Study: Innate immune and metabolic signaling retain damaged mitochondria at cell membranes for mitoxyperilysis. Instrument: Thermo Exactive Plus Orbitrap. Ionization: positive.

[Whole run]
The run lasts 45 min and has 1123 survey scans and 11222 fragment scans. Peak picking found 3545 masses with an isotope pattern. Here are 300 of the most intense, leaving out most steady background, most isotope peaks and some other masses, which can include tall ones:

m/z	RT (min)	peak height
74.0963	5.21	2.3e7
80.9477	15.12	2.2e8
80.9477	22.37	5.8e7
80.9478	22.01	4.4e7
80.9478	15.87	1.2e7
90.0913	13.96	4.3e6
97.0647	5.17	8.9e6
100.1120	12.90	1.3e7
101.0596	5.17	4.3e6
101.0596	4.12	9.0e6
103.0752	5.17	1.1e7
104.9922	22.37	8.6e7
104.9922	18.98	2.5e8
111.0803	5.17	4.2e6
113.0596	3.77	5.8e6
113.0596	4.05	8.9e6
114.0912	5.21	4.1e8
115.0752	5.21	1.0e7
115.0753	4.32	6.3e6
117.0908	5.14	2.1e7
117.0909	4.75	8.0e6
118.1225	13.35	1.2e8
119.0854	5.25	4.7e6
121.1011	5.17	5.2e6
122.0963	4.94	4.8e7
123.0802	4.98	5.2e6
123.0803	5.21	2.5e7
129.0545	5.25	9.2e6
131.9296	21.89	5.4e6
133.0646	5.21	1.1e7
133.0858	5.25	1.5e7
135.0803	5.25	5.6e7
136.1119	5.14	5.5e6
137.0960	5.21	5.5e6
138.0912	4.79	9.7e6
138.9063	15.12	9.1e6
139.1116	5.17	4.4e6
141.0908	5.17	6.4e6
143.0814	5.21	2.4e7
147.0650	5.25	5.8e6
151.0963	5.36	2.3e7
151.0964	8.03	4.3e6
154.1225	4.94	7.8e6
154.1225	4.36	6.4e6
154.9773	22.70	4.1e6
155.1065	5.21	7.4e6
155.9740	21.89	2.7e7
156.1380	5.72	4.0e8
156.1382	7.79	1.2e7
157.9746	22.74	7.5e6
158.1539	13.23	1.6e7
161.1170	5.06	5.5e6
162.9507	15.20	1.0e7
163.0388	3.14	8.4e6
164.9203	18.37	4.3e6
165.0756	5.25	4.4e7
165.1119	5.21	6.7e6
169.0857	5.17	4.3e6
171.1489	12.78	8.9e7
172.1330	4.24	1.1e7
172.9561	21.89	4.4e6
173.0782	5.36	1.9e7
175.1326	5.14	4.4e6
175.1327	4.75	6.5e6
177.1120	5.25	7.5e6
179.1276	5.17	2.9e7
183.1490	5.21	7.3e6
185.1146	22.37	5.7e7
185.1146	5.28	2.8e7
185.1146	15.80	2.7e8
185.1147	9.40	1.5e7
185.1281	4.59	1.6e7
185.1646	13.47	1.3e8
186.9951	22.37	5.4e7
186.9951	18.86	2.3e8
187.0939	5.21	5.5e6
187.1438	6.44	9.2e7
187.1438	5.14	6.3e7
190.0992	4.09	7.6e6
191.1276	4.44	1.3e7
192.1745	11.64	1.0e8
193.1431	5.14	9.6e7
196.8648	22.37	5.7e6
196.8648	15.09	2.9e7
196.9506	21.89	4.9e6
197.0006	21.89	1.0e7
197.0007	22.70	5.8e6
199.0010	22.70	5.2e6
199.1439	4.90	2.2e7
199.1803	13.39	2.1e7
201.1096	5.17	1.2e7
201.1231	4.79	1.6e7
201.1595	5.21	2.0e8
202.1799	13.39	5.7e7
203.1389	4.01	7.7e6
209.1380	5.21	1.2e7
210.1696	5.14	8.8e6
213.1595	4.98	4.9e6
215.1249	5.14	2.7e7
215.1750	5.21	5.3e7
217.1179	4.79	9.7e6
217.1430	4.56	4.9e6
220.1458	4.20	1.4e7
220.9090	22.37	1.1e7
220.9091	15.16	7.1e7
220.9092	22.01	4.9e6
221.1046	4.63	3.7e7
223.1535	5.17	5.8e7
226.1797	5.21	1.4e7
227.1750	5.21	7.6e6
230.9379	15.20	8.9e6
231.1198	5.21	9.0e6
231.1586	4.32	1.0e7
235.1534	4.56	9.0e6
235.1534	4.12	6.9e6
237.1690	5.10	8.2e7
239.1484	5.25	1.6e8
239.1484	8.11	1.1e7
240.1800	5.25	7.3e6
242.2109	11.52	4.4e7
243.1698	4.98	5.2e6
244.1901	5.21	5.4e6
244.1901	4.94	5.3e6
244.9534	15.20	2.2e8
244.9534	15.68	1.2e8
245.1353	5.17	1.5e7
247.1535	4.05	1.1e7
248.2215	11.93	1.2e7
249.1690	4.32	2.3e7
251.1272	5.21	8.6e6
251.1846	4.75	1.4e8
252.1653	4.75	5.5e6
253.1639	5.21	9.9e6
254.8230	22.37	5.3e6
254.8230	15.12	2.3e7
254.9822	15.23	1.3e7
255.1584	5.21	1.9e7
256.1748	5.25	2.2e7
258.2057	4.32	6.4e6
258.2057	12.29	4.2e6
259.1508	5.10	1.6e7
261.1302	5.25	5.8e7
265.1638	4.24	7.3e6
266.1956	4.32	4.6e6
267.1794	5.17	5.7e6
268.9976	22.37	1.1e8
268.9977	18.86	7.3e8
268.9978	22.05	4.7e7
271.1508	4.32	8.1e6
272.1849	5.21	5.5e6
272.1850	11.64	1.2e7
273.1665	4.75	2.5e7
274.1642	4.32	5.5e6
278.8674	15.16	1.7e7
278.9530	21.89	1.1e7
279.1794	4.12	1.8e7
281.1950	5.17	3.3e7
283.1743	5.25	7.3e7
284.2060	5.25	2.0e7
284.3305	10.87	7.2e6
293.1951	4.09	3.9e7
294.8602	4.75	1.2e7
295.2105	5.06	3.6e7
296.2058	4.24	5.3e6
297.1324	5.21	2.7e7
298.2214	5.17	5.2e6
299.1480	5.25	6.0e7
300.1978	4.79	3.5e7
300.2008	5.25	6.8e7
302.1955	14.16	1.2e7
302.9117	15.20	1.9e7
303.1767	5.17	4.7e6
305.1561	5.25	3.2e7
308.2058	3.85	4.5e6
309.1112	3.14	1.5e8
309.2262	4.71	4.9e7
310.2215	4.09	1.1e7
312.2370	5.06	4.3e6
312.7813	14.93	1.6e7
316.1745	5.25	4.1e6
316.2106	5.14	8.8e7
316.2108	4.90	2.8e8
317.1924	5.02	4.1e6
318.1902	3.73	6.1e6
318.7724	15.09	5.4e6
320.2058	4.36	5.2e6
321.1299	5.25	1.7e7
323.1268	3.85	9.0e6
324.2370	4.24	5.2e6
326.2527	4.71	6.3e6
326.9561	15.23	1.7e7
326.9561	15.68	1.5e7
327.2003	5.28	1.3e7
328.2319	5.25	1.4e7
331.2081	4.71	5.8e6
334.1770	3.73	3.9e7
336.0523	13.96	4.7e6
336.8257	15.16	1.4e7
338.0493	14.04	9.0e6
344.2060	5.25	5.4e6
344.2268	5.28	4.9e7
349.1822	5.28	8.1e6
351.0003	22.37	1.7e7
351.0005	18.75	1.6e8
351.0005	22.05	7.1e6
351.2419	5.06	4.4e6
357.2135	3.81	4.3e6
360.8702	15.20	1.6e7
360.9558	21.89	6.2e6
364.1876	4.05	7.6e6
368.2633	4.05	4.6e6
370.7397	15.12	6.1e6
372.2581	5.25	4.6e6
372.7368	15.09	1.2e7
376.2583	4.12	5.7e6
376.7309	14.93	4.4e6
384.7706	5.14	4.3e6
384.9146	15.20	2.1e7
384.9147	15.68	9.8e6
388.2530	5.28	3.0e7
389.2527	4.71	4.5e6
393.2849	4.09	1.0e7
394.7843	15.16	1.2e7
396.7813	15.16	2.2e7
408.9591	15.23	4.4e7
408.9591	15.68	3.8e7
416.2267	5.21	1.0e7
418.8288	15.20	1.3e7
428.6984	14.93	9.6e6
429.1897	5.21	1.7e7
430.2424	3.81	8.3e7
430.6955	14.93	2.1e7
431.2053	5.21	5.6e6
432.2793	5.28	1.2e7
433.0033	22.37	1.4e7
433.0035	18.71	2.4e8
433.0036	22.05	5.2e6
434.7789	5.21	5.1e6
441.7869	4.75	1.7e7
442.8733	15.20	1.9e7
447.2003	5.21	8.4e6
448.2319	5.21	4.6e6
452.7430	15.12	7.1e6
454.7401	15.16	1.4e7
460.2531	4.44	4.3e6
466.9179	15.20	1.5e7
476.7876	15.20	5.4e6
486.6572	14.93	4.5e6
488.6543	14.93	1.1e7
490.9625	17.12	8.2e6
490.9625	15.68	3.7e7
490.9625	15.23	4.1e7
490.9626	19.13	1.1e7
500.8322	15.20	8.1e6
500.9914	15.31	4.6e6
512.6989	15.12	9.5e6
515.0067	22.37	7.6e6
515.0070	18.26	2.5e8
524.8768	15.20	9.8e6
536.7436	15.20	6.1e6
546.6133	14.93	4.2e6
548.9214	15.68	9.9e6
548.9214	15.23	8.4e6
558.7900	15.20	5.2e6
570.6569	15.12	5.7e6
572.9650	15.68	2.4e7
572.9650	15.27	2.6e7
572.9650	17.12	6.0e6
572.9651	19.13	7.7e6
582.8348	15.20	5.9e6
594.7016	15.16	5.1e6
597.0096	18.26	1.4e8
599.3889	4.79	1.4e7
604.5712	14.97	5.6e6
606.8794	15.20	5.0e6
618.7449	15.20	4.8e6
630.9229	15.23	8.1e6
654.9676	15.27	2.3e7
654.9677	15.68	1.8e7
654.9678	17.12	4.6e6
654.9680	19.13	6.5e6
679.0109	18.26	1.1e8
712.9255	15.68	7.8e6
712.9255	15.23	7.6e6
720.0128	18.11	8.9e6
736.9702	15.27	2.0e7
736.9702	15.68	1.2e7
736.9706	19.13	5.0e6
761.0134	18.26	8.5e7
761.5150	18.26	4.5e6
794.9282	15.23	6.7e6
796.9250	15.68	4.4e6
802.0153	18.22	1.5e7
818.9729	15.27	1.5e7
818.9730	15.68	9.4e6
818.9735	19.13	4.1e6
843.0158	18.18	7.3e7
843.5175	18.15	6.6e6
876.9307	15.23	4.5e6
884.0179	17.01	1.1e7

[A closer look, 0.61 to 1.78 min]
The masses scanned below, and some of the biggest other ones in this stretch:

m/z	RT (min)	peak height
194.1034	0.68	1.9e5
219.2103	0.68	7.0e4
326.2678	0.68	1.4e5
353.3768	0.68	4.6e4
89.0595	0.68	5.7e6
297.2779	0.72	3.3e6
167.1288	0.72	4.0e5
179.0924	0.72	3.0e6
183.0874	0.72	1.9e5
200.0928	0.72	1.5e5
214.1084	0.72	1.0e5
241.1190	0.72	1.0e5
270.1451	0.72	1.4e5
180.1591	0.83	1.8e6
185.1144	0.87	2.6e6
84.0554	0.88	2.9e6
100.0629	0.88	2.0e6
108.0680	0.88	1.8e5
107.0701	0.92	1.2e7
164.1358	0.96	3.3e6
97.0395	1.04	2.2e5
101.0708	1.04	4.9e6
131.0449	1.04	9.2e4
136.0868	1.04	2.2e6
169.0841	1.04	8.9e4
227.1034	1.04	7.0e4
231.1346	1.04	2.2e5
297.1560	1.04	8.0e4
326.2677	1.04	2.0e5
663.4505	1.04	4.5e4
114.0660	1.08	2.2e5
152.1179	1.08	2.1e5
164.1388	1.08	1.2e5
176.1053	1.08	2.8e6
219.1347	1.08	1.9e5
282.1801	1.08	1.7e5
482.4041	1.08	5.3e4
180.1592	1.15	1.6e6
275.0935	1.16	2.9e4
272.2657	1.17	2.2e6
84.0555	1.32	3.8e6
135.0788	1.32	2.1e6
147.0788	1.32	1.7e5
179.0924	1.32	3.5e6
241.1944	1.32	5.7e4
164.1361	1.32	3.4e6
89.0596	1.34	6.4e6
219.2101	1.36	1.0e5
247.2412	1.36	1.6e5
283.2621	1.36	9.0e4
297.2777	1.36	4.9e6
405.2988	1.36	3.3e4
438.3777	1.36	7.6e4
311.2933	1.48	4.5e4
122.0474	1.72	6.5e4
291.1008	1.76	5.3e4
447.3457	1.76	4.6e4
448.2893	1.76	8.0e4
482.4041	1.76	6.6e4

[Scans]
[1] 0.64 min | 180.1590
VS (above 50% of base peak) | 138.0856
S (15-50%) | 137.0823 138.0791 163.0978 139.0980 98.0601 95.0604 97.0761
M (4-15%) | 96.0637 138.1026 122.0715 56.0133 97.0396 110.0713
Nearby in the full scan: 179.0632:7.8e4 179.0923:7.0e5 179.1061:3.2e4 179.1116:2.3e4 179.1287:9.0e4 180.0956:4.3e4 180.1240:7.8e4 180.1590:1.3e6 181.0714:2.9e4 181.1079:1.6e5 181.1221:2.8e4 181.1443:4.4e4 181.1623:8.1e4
No formula scored well. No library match.

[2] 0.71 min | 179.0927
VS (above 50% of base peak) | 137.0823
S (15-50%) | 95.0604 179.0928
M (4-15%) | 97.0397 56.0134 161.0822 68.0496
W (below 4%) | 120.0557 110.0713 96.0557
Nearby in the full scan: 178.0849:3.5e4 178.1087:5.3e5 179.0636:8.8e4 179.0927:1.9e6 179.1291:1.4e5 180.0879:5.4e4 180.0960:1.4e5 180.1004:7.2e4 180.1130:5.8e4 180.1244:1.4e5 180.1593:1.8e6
Likely formula C8H10N4O ([M+H]+, ion C8H11N4O+). (p = 0.90).
Peaks:
- 56.0134 C2H2NO+ loss of C6H9N3
- 68.0496 C4H6N+ loss of C4H5N3O
- 95.0604 C5H7N2+ loss of C3H4N2O
- 97.0397 C4H5N2O+ loss of C4H6N2
- 137.0823 C6H9N4+ loss of C2H2O
- 161.0822 C8H9N4+ loss of H2O
- 179.0928 C8H11N4O+ precursor

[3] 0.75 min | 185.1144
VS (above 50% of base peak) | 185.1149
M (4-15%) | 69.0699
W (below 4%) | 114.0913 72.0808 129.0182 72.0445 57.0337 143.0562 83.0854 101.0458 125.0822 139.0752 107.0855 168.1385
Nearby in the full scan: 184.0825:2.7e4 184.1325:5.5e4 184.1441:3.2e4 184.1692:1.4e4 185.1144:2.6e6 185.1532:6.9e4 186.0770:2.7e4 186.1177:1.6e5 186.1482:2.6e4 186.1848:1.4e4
Small ions: 125.0822 C5H9N4+, 114.0913 C6H12NO+. No formula scored well. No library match.

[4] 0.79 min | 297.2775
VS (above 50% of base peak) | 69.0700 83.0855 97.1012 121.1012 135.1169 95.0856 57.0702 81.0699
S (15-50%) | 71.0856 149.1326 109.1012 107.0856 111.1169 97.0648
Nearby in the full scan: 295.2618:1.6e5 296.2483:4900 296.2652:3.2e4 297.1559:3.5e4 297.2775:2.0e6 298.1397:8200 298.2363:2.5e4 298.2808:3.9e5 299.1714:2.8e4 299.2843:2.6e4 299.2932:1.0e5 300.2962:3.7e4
Tentatively the lipid FA 18:1 methyl ester (C19H36O2, [M+H]+). (p = 0.65).
Peaks:
- 57.0702 C4H9+
- 69.0700 C5H9+
- 71.0856 C5H11+
- 81.0699 C6H9+
- 83.0855 C6H11+
- 95.0856 C7H11+
- 97.0648 C6H9O+
- 97.1012 C7H13+
- 107.0856 C8H11+
- 109.1012 C8H13+ loss of C11H24O2
- 111.1169 C8H15+ loss of C11H22O2
- 121.1012 C9H13+
- 135.1169 C10H15+
- 149.1326 C11H17+

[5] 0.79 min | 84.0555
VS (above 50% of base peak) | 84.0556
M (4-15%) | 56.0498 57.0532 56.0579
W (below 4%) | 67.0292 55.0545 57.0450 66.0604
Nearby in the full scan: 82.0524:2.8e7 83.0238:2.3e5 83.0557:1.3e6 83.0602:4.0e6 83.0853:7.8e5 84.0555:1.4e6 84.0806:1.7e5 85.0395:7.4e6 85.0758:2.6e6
Likely formula C3H5N3 ([M+H]+, ion C3H6N3+).

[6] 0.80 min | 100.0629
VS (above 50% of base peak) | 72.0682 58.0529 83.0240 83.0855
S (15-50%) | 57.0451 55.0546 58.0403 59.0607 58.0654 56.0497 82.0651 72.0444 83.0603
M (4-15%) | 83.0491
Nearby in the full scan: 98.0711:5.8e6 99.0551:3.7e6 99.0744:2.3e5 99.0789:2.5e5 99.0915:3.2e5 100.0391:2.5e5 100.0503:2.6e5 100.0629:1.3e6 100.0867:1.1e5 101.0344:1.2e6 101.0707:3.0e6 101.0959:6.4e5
Mass differences fit CO to 72.0682, C2H2O to 58.0529. Small ions: 83.0603 C4H7N2+, 72.0444 C3H6NO+, 59.0607 C2H7N2+, 58.0654 C3H8N+, 57.0451 C2H5N2+, 56.0497 C3H6N+, 55.0546 C4H7+. No formula scored well. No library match.

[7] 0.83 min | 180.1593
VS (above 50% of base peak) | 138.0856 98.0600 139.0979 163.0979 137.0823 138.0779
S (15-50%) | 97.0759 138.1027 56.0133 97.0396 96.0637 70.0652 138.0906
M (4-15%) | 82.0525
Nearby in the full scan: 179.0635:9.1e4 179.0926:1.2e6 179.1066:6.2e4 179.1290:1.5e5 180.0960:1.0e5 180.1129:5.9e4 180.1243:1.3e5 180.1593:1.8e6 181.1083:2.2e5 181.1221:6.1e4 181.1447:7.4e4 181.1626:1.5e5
No formula scored well. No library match.

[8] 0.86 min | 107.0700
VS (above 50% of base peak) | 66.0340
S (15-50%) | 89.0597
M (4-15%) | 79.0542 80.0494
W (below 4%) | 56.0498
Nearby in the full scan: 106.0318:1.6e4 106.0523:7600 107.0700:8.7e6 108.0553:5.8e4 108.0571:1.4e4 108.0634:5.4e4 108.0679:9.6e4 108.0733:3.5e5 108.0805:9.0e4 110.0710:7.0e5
Ion formula C4H11O3+; adduct and structure open. Some main peaks are unassigned, so the spectrum may be mixed.

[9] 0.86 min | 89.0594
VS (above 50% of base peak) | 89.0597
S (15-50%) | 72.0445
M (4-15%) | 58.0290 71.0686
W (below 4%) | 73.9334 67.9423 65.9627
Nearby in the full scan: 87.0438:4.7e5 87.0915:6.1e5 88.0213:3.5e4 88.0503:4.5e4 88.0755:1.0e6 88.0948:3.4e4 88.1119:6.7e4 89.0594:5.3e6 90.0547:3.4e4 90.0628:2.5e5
Ion formula C4H9O2+; adduct and structure open. This ion alone may not settle the call.

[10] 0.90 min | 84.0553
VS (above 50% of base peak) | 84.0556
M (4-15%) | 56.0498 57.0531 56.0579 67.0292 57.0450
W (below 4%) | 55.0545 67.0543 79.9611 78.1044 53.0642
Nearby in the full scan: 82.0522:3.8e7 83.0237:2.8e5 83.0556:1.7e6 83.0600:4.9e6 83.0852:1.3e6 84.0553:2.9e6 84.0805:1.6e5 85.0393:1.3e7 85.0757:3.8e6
Likely formula C3H5N3 ([M+H]+, ion C3H6N3+).

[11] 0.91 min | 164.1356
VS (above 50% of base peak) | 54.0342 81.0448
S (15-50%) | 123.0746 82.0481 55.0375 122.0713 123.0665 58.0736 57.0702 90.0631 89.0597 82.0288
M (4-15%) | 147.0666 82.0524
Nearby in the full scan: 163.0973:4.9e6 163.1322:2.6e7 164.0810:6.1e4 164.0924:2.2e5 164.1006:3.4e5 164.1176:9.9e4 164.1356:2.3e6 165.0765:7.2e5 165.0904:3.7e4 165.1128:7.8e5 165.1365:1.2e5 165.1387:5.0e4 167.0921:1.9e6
No formula scored well. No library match.

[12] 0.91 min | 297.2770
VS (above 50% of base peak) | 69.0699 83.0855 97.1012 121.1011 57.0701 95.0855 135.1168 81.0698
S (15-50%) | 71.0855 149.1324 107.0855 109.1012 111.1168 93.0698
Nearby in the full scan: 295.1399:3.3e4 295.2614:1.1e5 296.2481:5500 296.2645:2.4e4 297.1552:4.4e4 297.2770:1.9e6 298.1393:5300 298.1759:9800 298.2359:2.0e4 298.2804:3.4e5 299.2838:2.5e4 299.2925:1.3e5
Tentatively the lipid FA 18:1 methyl ester (C19H36O2, [M+H]+). (p = 0.65).
Peaks:
- 57.0701 C4H9+
- 69.0699 C5H9+
- 71.0855 C5H11+
- 81.0698 C6H9+
- 83.0855 C6H11+
- 93.0698 C7H9+
- 95.0855 C7H11+
- 97.1012 C7H13+
- 107.0855 C8H11+
- 109.1012 C8H13+ loss of C11H24O2
- 111.1168 C8H15+ loss of C11H22O2
- 121.1011 C9H13+
- 135.1168 C10H15+
- 149.1324 C11H17+

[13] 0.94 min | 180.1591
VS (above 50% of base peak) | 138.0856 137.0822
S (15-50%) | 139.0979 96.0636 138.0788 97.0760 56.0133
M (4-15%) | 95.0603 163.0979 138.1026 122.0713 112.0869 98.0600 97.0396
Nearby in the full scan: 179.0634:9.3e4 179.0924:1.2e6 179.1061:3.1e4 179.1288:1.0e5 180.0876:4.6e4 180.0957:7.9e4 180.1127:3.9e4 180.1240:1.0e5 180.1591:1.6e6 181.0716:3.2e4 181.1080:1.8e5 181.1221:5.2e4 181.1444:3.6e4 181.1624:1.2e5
No formula scored well. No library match.

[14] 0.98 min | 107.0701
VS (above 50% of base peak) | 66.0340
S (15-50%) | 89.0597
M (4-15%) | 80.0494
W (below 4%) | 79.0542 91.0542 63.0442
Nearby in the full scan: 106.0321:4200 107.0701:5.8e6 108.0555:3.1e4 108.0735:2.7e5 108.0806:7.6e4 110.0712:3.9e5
Ion formula C4H11O3+; adduct and structure open. Some main peaks are unassigned, so the spectrum may be mixed.

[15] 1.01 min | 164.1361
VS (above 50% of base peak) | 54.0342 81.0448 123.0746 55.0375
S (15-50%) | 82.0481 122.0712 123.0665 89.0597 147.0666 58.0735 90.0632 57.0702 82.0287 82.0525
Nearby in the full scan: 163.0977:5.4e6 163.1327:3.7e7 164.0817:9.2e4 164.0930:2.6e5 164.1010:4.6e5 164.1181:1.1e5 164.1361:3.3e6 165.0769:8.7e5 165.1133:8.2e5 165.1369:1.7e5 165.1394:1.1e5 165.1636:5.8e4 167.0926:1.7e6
No formula scored well. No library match.

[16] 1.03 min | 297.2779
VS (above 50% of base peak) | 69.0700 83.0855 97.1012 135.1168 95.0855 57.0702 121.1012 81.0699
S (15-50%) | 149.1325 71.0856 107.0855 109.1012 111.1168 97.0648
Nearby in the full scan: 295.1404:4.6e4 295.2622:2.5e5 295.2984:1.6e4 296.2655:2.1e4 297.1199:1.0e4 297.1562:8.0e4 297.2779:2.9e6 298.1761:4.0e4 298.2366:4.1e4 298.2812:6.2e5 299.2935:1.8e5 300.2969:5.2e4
Tentatively the lipid FA 18:1 methyl ester (C19H36O2, [M+H]+). (p = 0.65).
Peaks:
- 57.0702 C4H9+
- 69.0700 C5H9+
- 71.0856 C5H11+
- 81.0699 C6H9+
- 83.0855 C6H11+
- 95.0855 C7H11+
- 97.0648 C6H9O+
- 97.1012 C7H13+
- 107.0855 C8H11+
- 109.1012 C8H13+ loss of C11H24O2
- 111.1168 C8H15+ loss of C11H22O2
- 121.1012 C9H13+
- 135.1168 C10H15+
- 149.1325 C11H17+

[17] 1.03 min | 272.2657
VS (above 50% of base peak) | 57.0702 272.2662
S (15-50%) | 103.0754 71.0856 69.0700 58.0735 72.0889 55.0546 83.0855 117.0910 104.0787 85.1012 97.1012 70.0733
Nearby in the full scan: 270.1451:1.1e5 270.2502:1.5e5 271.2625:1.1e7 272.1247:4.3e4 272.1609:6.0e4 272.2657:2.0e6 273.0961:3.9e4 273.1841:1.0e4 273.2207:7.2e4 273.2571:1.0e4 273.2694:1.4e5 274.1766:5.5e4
Likely formula C17H34O2 ([M+H]+, ion C17H35O2+). The selected precursor is its M+1 isotope peak. (p = 0.92)

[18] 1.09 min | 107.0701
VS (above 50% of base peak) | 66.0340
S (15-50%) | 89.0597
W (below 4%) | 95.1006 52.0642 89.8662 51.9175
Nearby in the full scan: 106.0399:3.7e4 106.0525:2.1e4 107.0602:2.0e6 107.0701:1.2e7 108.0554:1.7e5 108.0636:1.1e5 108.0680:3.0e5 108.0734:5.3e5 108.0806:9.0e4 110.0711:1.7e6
Best ion formula, uncertain: C4H11O3+. Some main peaks are unassigned, so the spectrum may be mixed.

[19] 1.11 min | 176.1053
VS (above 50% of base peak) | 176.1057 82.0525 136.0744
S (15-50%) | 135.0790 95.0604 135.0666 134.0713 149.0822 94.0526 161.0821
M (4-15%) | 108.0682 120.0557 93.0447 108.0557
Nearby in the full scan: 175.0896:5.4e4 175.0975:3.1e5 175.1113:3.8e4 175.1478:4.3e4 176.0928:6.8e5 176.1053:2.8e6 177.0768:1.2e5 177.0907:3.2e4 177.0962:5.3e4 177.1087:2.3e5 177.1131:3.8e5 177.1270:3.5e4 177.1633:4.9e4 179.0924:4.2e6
Small ions: 161.0821 C8H9N4+, 149.0822 C7H9N4+, 135.0666 C6H7N4+, 134.0713 C7H8N3+, 120.0557 C6H6N3+, 108.0557 C5H6N3+. No formula scored well. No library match.

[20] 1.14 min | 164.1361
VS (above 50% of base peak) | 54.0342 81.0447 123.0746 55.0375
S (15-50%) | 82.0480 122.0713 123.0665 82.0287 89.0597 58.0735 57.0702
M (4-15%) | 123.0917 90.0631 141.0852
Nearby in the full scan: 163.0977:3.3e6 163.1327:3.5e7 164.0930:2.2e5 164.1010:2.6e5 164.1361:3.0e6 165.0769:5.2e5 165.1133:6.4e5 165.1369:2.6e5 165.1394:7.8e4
No formula scored well. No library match.

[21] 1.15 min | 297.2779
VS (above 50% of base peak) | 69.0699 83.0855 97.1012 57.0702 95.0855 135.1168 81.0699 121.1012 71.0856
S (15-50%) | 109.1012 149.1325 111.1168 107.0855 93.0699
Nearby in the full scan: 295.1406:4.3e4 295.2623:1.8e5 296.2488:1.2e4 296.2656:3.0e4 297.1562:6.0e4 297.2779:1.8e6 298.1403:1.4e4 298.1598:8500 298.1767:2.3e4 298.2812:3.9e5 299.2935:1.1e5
Tentatively the lipid FA 18:1 methyl ester (C19H36O2, [M+H]+). (p = 0.65).
Peaks:
- 57.0702 C4H9+
- 69.0699 C5H9+
- 71.0856 C5H11+
- 81.0699 C6H9+
- 83.0855 C6H11+
- 93.0699 C7H9+
- 95.0855 C7H11+
- 97.1012 C7H13+
- 107.0855 C8H11+
- 109.1012 C8H13+ loss of C11H24O2
- 111.1168 C8H15+ loss of C11H22O2
- 121.1012 C9H13+
- 135.1168 C10H15+
- 149.1325 C11H17+

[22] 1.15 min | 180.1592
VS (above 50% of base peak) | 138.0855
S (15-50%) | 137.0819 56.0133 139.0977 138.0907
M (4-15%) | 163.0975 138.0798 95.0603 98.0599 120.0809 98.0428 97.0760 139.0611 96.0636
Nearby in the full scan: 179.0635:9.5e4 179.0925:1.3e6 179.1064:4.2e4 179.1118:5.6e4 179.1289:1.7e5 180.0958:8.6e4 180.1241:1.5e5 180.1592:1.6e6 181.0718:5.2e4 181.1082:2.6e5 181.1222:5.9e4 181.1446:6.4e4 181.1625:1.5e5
No formula scored well. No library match.

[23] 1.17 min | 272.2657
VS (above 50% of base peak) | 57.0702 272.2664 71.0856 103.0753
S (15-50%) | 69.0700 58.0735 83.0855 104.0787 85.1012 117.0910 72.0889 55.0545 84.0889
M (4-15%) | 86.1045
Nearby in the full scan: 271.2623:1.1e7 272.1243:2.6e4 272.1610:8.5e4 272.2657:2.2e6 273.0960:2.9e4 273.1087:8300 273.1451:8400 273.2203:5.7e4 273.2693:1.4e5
Likely formula C17H34O2 ([M+H]+, ion C17H35O2+). The selected precursor is its M+1 isotope peak. (p = 0.92)

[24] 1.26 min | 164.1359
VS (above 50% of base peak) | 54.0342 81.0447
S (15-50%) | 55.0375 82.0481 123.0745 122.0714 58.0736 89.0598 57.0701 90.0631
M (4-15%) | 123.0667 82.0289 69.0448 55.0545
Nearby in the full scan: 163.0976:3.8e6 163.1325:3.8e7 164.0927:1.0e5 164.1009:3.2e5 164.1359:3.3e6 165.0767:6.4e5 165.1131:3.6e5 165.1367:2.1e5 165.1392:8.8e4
No formula scored well. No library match.

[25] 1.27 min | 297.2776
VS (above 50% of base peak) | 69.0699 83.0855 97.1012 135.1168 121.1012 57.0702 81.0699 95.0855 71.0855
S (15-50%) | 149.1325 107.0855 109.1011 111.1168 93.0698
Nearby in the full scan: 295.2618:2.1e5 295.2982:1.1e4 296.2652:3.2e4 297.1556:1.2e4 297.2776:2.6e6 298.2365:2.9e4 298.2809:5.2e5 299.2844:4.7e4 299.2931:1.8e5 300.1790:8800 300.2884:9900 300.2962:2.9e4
Tentatively the lipid FA 18:1 methyl ester (C19H36O2, [M+H]+). (p = 0.65).
Peaks:
- 57.0702 C4H9+
- 69.0699 C5H9+
- 71.0855 C5H11+
- 81.0699 C6H9+
- 83.0855 C6H11+
- 93.0698 C7H9+
- 95.0855 C7H11+
- 97.1012 C7H13+
- 107.0855 C8H11+
- 109.1011 C8H13+ loss of C11H24O2
- 111.1168 C8H15+ loss of C11H22O2
- 121.1012 C9H13+
- 135.1168 C10H15+
- 149.1325 C11H17+

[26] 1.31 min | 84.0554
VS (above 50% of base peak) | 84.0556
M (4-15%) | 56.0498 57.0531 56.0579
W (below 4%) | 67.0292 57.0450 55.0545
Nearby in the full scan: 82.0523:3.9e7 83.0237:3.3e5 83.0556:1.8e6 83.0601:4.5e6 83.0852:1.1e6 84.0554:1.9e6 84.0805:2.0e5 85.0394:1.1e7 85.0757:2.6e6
Likely formula C3H5N3 ([M+H]+, ion C3H6N3+).

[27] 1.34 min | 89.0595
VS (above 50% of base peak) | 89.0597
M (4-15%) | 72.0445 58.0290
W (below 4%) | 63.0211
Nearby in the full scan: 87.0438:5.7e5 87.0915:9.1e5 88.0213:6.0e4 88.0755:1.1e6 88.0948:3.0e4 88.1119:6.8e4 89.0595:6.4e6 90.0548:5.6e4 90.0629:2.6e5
Ion formula C4H9O2+; adduct and structure open. This ion alone may not settle the call.

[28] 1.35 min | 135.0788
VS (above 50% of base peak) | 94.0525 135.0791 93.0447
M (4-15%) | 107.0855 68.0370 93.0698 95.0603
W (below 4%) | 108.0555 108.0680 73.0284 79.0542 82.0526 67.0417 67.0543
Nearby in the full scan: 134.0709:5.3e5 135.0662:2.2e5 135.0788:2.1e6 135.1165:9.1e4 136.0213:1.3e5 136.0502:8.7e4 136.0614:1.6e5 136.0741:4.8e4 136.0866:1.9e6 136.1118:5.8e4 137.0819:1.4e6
Small ions: 107.0855 C8H11+, 93.0447 C5H5N2+. No formula scored well. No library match.

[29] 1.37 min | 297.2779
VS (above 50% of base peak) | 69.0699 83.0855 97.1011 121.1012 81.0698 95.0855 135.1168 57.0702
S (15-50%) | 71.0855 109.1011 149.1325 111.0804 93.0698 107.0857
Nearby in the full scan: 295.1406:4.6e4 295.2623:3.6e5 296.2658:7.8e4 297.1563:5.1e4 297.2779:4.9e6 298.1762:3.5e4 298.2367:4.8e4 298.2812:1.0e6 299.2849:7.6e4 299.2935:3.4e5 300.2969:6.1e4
Tentatively the lipid FA 18:1 methyl ester (C19H36O2, [M+H]+). (p = 0.65).
Peaks:
- 57.0702 C4H9+
- 69.0699 C5H9+
- 71.0855 C5H11+
- 81.0698 C6H9+
- 83.0855 C6H11+
- 93.0698 C7H9+
- 95.0855 C7H11+
- 97.1011 C7H13+
- 107.0857 C8H11+
- 109.1011 C8H13+ loss of C11H24O2
- 111.0804 C7H11O+ loss of C12H26O
- 121.1012 C9H13+
- 135.1168 C10H15+
- 149.1325 C11H17+

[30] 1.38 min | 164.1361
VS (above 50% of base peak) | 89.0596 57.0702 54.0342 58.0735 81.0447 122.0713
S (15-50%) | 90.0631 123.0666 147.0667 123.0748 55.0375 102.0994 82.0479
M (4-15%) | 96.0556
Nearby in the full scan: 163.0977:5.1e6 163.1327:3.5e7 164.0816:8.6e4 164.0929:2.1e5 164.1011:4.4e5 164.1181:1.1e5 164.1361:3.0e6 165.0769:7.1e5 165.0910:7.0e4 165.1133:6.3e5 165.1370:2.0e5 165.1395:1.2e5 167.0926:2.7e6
No formula scored well. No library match.

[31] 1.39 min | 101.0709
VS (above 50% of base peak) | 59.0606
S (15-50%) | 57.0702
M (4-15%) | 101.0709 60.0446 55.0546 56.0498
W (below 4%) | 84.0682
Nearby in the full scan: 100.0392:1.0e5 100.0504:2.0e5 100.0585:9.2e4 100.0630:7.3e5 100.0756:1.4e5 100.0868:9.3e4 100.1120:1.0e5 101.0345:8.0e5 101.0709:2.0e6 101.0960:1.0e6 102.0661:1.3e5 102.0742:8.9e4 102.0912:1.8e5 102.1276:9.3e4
Likely formula C4H8N2O ([M+H]+, ion C4H9N2O+). (p = 0.80) The spectrum may be mixed.
Peaks:
- 56.0498 C3H6N+ loss of CH3NO
- 59.0606 C2H7N2+ loss of C2H2O
- 60.0446 C2H6NO+ loss of C2H3N
- 101.0709 C4H9N2O+ precursor

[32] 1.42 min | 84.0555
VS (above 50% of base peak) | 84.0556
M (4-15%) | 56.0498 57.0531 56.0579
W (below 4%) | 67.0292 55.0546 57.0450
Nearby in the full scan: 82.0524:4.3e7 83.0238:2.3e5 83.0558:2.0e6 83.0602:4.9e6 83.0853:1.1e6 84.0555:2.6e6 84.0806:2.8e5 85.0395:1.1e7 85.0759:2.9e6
Likely formula C3H5N3 ([M+H]+, ion C3H6N3+).

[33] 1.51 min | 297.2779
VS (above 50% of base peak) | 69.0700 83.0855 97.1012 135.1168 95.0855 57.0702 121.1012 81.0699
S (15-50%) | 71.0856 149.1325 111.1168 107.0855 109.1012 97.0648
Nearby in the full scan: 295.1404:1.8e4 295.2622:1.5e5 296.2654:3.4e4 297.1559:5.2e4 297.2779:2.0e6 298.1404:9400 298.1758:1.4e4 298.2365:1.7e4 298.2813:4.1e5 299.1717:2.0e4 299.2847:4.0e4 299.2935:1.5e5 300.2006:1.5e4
Tentatively the lipid FA 18:1 methyl ester (C19H36O2, [M+H]+). (p = 0.65).
Peaks:
- 57.0702 C4H9+
- 69.0700 C5H9+
- 71.0856 C5H11+
- 81.0699 C6H9+
- 83.0855 C6H11+
- 95.0855 C7H11+
- 97.0648 C6H9O+
- 97.1012 C7H13+
- 107.0855 C8H11+
- 109.1012 C8H13+ loss of C11H24O2
- 111.1168 C8H15+ loss of C11H22O2
- 121.1012 C9H13+
- 135.1168 C10H15+
- 149.1325 C11H17+

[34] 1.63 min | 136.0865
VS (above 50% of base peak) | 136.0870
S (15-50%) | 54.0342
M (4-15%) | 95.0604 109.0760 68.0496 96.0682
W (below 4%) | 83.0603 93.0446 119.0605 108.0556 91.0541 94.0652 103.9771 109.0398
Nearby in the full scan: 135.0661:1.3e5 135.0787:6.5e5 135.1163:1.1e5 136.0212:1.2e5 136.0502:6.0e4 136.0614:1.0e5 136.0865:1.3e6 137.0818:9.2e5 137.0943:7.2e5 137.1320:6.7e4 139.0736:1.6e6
Ion formula C7H10N3+; adduct and structure open. (p = 1.00).
Peaks:
- 54.0342 C3H4N+ loss of C4H6N2
- 68.0496 C4H6N+ loss of C3H4N2
- 83.0603 C4H7N2+ loss of C3H3N
- 93.0446 C5H5N2+ loss of C2H5N
- 95.0604 C5H7N2+ loss of C2H3N
- 109.0760 C6H9N2+ loss of HCN
- 119.0605 C7H7N2+ loss of NH3
- 136.0870 C7H10N3+ precursor

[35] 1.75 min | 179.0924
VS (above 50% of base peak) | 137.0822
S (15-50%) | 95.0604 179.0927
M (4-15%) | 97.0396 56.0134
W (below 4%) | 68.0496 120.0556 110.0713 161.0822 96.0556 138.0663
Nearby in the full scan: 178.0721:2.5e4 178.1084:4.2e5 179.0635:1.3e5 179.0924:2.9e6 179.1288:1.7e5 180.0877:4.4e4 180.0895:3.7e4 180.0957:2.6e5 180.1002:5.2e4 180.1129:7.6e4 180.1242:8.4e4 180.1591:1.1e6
Ion formula C8H11N4O+; adduct and structure open. (p = 1.00).
Peaks:
- 56.0134 C2H2NO+ loss of C6H9N3
- 95.0604 C5H7N2+ loss of C3H4N2O
- 97.0396 C4H5N2O+ loss of C4H6N2
- 137.0822 C6H9N4+ loss of C2H2O
- 179.0927 C8H11N4O+ precursor

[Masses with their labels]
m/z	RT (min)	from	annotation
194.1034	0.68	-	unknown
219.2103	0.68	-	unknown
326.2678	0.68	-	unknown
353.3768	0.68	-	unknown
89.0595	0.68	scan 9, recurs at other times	probably C4H9O2+ (perhaps background, or a peak's tail)
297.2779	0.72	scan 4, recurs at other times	tentatively FA 18:1 methyl ester, C19H36O2 [M+H]+ (perhaps background, or a peak's tail)
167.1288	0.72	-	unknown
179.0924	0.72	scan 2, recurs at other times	probably C8H10N4O [M+H]+ (perhaps background, or a peak's tail)
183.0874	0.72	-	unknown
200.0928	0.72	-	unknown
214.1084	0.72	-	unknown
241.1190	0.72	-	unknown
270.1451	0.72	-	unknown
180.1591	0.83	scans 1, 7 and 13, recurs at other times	unknown (perhaps background, or a peak's tail)
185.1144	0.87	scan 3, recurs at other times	unknown (perhaps background, or a peak's tail)
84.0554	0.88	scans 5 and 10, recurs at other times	probably C3H5N3 [M+H]+ (perhaps background, or a peak's tail)
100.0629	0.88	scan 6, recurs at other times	unknown (perhaps background, or a peak's tail)
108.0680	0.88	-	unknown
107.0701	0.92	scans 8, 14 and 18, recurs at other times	probably C4H11O3+ (the spectrum may be mixed) (perhaps background, or a peak's tail)
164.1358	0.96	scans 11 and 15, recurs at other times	unknown (perhaps background, or a peak's tail)
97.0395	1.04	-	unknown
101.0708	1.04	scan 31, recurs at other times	probably C4H8N2O [M+H]+ (the spectrum may be mixed) (perhaps background, or a peak's tail)
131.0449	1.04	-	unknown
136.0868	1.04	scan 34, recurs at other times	C7H10N3+ (perhaps background, or a peak's tail)
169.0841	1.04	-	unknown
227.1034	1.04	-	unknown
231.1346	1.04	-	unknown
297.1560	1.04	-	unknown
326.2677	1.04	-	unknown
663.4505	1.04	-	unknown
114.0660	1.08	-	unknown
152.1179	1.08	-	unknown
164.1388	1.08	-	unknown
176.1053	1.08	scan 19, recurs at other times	unknown (perhaps background, or a peak's tail)
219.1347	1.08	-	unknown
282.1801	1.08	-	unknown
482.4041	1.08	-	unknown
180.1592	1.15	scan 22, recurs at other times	unknown (perhaps background, or a peak's tail)
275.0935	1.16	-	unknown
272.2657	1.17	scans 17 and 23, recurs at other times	perhaps an isotope peak of C17H35O2+ (perhaps background, or a peak's tail)
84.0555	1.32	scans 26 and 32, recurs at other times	probably C3H5N3 [M+H]+ (perhaps background, or a peak's tail)
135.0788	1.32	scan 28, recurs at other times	unknown (perhaps background, or a peak's tail)
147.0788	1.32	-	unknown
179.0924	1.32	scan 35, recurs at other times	C8H11N4O+ (perhaps background, or a peak's tail)
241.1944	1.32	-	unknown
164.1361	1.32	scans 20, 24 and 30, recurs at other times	unknown (perhaps background, or a peak's tail)
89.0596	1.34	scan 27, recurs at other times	probably C4H9O2+ (perhaps background, or a peak's tail)
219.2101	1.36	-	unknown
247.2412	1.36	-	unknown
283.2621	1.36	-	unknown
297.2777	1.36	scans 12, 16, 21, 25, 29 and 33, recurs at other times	tentatively FA 18:1 methyl ester, C19H36O2 [M+H]+ (perhaps background, or a peak's tail)
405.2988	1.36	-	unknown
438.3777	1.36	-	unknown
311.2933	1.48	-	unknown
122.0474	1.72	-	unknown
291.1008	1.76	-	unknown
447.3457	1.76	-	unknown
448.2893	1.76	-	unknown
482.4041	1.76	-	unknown